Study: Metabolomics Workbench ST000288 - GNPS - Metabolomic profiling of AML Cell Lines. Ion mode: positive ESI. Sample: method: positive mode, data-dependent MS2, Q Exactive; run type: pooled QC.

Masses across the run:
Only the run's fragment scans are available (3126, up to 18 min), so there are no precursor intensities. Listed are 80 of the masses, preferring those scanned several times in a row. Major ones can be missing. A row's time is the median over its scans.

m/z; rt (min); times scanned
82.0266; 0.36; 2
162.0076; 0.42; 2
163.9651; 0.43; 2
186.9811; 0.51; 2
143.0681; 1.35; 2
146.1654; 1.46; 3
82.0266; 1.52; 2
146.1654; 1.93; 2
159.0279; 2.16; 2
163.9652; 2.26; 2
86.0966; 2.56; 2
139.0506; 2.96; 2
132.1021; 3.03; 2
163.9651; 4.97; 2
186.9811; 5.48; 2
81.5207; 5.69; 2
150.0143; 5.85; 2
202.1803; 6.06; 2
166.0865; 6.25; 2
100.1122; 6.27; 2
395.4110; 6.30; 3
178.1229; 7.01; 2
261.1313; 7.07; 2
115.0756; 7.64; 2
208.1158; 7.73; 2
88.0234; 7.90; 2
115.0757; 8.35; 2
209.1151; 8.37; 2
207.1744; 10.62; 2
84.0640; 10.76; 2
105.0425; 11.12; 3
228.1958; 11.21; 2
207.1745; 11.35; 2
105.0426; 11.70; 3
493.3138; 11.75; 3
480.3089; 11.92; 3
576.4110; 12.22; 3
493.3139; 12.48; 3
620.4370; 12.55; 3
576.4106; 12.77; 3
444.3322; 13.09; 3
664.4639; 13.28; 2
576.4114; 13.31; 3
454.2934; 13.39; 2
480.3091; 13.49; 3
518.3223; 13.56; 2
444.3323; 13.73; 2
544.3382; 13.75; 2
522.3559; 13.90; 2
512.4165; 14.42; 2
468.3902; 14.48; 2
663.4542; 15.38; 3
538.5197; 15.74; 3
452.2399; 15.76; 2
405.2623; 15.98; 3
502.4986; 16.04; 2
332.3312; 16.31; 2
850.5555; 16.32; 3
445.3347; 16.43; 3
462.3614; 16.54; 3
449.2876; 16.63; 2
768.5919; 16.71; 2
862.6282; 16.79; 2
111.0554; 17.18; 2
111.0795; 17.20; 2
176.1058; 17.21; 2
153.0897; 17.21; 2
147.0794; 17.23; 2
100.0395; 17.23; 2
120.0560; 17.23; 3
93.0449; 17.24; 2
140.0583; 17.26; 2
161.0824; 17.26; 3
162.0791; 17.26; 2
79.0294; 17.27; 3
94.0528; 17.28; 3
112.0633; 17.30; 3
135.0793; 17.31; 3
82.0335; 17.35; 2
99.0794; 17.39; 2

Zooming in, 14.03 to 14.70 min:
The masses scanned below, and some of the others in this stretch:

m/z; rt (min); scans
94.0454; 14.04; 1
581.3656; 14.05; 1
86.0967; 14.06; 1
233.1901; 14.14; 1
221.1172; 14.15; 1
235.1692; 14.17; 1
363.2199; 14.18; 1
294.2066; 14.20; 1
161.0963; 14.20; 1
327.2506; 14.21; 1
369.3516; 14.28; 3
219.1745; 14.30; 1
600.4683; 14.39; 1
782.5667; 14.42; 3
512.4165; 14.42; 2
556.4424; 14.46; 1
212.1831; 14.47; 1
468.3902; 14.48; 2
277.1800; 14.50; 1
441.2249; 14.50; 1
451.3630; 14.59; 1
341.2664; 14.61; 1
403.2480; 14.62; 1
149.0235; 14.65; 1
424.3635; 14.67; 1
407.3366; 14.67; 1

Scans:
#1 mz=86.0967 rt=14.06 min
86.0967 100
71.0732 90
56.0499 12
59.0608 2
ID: Best ion formula, uncertain: C5H12N+.
Possible structures (probability):
  n,n,n-trimethylethenaminium, C=C[N+](C)(C)C as [M]+, p=0.17
  diethyl(methanidylidene)azanium, [CH-]=[N+](CC)CC as [M+H]+, p=0.07
  N-ethenyl-N-methylethanamine, C=CN(C)CC as [M+H]+, p=0.03
  not listed, p=0.73
Assigned peaks:
  56.0499 C3H6N+ (loss of C2H6)
  86.0967 C5H12N+ (precursor)

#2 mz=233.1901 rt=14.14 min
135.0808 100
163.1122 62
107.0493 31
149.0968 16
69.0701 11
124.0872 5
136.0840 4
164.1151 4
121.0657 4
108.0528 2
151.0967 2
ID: Ion formula C16H25O+; adduct and structure open.
Assigned peaks:
  69.0701 C5H9+
  107.0493 C7H7O+
  135.0808 C9H11O+ (loss of C7H14)
  149.0968 C10H13O+ (loss of C6H12)
  163.1122 C11H15O+ (loss of C5H10)

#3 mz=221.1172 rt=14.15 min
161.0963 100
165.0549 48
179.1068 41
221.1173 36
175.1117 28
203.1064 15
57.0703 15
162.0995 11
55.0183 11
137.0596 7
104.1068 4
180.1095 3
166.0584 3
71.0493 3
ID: Ion formula C13H17O3+; adduct and structure open.
Assigned peaks:
  55.0183 C3H3O+
  57.0703 C4H9+
  137.0596 C8H9O2+ (loss of C5H8O)
  161.0963 C11H13O+ (loss of C2H4O2)
  165.0549 C9H9O3+ (loss of C4H8)
  175.1117 C12H15O+ (loss of CH2O2)
  179.1068 C11H15O2+ (loss of C2H2O)
  203.1064 C13H15O2+ (loss of H2O)
  221.1173 C13H17O3+ (precursor)

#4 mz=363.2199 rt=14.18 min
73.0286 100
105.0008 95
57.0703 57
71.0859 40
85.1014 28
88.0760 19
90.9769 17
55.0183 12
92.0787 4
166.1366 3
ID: Best ion formula, uncertain: C18H35O5S+.
Possible structures for C18H34O5S [M+H]+ (probability):
  CCCCCCCCCCCCOC(=O)CCS(=O)CCC(=O)O (in silico), p=0.17
  not listed, p=0.83
Assigned peaks:
  55.0183 C3H3O+
  57.0703 C4H9+
  71.0859 C5H11+
  73.0286 C3H5O2+
  85.1014 C6H13+
  105.0008 C3H5O2S+

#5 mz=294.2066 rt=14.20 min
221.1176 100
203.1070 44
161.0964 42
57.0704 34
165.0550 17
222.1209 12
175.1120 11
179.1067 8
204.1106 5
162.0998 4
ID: Ion formula C17H28NO3+; adduct and structure open.
Assigned peaks:
  57.0704 C4H9+
  161.0964 C11H13O+
  165.0550 C9H9O3+
  175.1120 C12H15O+
  179.1067 C11H15O2+
  221.1176 C13H17O3+ (loss of C4H11N)

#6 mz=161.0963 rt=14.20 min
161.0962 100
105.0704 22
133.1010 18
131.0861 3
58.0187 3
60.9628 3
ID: Likely formula C11H12O ([M+H]+, ion C11H13O+).
Possible structures for C11H12O [M+H]+ (probability):
  C=C1C2C3C=CC1(C)C(=O)C32C, p=0.06
  2-methyl-3-(4-methylphenyl)prop-1-en-1-one, CC(=C=O)Cc1ccc(C)cc1, p=0.06
  2-[3-[(E)-prop-1-enyl]phenyl]oxirane, CC=Cc1cccc(C2CO2)c1, p=0.06
  2-(2-methylphenyl)but-2-enal, CC=C(C=O)c1ccccc1C, p=0.03
  not listed, p=0.79
Assigned peaks:
  105.0704 C8H9+ (loss of C3H4O)
  131.0861 C10H11+ (loss of CH2O)
  133.1010 C10H13+ (loss of CO)
  161.0962 C11H13O+ (precursor)

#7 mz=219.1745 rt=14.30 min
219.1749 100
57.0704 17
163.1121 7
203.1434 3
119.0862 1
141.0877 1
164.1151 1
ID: Ion formula C15H23O+; adduct and structure open.
Assigned peaks:
  57.0704 C4H9+
  163.1121 C11H15O+ (loss of C4H8)
  203.1434 C14H19O+ (loss of CH4)
  219.1749 C15H23O+ (precursor)

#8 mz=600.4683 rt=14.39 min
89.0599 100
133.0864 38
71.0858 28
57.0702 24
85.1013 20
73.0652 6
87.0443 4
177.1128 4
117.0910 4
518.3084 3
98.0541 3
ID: Neutral formula C30H62O10 ([M+NH4]+); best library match Polidocanol, SMILES CCCCCCCCCCCCOCCOCCOCCOCCOCCOCCOCCOCCOCCO. Chain isomers are possible.
Assigned peaks:
  57.0702 C4H9+
  71.0858 C5H11+
  73.0652 C4H9O+
  85.1013 C6H13+
  89.0599 C4H9O2+
  117.0910 C6H13O2+
  133.0864 C6H13O3+
  177.1128 C8H17O4+

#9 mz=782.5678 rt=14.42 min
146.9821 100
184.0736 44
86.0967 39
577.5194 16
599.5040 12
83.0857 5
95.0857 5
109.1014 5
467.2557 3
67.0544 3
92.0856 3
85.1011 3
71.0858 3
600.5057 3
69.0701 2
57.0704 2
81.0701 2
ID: [M+Na]+ of PC 34:1, C42H82NO8P.
Assigned peaks:
  83.0857 C6H11+
  86.0967 C5H12N+
  95.0857 C7H11+
  109.1014 C8H13+
  146.9821 C2H5NaO4P+

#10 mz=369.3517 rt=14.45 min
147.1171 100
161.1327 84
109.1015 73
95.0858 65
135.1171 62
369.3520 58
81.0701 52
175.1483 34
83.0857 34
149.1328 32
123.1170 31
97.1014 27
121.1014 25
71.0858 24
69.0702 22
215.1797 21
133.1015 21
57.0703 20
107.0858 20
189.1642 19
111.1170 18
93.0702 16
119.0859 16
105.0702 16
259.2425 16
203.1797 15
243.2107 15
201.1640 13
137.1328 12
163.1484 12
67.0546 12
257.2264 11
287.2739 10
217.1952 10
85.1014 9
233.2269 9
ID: Ion formula C27H45+; adduct and structure open.
Assigned peaks:
  57.0703 C4H9+
  67.0546 C5H7+
  69.0702 C5H9+
  71.0858 C5H11+
  81.0701 C6H9+
  83.0857 C6H11+
  85.1014 C6H13+
  93.0702 C7H9+
  95.0858 C7H11+
  97.1014 C7H13+
  105.0702 C8H9+
  107.0858 C8H11+
  109.1015 C8H13+
  111.1170 C8H15+
  119.0859 C9H11+
  121.1014 C9H13+
  123.1170 C9H15+
  133.1015 C10H13+
  135.1171 C10H15+
  137.1328 C10H17+
  147.1171 C11H15+
  149.1328 C11H17+
  161.1327 C12H17+
  163.1484 C12H19+
  175.1483 C13H19+
  189.1642 C14H21+
  201.1640 C15H21+
  203.1797 C15H23+
  215.1797 C16H23+
  217.1952 C16H25+
  233.2269 C17H29+
  243.2107 C18H27+
  257.2264 C19H29+
  259.2425 C19H31+
  287.2739 C21H35+ (loss of C6H10)
  369.3520 C27H45+ (precursor)

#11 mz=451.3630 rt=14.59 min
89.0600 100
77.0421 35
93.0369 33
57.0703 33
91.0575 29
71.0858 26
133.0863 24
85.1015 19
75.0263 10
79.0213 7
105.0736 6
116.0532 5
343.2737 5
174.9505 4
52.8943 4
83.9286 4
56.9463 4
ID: Tentatively Hexaethylene glycol monododecyl ether, CCCCCCCCCCCCOCCOCCOCCOCCOCCOCCO or a related isomer (C24H50O7, [M+H]+).
Possible structures for C24H50O7 [M+H]+ (probability):
  Hexaethylene glycol monododecyl ether, CCCCCCCCCCCCOCCOCCOCCOCCOCCOCCO, p=0.39
  CCCCCCCCCCCCCOCC(O)COCCOCCOCCOCCO, p=0.05
  CCCCCCCCOCCOCCOCCOCCOCCOCCCCCCO, p=0.04
  not listed, p=0.52
Assigned peaks:
  57.0703 C4H9+
  71.0858 C5H11+
  85.1015 C6H13+

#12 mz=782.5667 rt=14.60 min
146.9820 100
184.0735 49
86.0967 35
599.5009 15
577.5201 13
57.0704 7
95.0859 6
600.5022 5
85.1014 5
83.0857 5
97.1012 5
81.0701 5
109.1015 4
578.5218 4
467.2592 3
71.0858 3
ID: [M+Na]+ of PC 34:1, C42H82NO8P.
Assigned peaks:
  57.0704 C4H9+
  81.0701 C6H9+
  83.0857 C6H11+
  85.1014 C6H13+
  86.0967 C5H12N+
  95.0859 C7H11+
  97.1012 C7H13+
  109.1015 C8H13+
  146.9820 C2H5NaO4P+
  599.5009 C37H68NaO4+

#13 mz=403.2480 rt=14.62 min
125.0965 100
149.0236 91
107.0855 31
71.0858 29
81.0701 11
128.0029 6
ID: Likely formula C24H34O5 ([M+H]+, ion C24H35O5+). Likely class: Benzene and substituted derivatives.
Assigned peaks:
  71.0858 C5H11+
  81.0701 C6H9+
  107.0855 C8H11+
  125.0965 C8H13O+
  149.0236 C8H5O3+

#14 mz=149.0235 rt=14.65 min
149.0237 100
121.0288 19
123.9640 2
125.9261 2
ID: Ion formula C8H5O3+; adduct and structure open.
Assigned peaks:
  121.0288 C7H5O2+ (loss of CO)
  149.0237 C8H5O3+ (precursor)

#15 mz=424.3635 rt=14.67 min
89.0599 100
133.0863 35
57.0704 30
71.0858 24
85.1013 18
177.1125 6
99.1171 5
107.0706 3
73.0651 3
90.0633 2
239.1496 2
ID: Tentatively Laureth-5, CCCCCCCCCCCCOCCOCCOCCOCCOCCO or a related isomer (C22H46O6, [M+NH4]+).
Assigned peaks:
  57.0704 C4H9+
  71.0858 C5H11+
  85.1013 C6H13+
  99.1171 C7H15+

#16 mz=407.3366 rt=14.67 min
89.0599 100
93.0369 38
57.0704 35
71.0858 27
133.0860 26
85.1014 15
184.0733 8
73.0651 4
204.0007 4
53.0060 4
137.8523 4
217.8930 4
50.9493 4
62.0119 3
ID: Appears at about the same time as scan 15, and the two masses fit one molecule, C22H46O6, as [M+NH4]+ there and [M+H]+ here. Likely Laureth-5, CCCCCCCCCCCCOCCOCCOCCOCCOCCO or a close isomer (C22H46O6, [M+H]+).
Assigned peaks:
  57.0704 C4H9+
  71.0858 C5H11+
  73.0651 C4H9O+
  85.1014 C6H13+

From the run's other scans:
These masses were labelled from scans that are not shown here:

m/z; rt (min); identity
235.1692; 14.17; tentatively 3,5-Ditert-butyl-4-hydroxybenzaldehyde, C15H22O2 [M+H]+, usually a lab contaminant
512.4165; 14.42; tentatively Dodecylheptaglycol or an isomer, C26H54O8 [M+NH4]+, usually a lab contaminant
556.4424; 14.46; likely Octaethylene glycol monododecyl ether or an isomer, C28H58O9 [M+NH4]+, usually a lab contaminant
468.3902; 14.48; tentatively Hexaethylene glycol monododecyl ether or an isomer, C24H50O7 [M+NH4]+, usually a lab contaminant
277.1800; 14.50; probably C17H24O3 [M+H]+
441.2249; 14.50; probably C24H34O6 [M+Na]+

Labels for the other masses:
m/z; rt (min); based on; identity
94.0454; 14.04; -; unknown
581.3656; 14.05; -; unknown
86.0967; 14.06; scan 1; tentatively C5H12N+
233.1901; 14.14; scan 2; C16H25O+
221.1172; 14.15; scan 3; C13H17O3+
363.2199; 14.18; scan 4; tentatively C18H35O5S+
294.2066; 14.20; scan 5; C17H28NO3+
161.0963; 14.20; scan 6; probably C11H12O [M+H]+
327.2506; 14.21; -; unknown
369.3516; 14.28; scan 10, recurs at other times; C27H45+ (perhaps background, or a peak's tail)
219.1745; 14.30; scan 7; C15H23O+
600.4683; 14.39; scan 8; putatively Polidocanol or an isomer, C30H62O10 [M+NH4]+, usually a lab contaminant
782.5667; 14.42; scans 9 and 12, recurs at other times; PC 34:1, C42H82NO8P [M+Na]+ (perhaps background, or a peak's tail)
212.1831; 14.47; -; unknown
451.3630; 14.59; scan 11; tentatively Hexaethylene glycol monododecyl ether or an isomer, C24H50O7 [M+H]+, usually a lab contaminant
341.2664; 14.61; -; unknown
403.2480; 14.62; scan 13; probably C24H34O5 [M+H]+
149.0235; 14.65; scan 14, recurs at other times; C8H5O3+ (perhaps background, or a peak's tail)
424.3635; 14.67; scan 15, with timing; probably [M+NH4]+ of the molecule that gives 407.3366 (likely Laureth-5 or an isomer), usually a lab contaminant
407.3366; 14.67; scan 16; likely Laureth-5 or an isomer, C22H46O6 [M+H]+, usually a lab contaminant

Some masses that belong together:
- At 14.67 min, 2 masses probably come from one molecule, likely Laureth-5 or an isomer (C22H46O6), usually a lab contaminant: 407.3366 [M+H]+ and 424.3635 [M+NH4]+.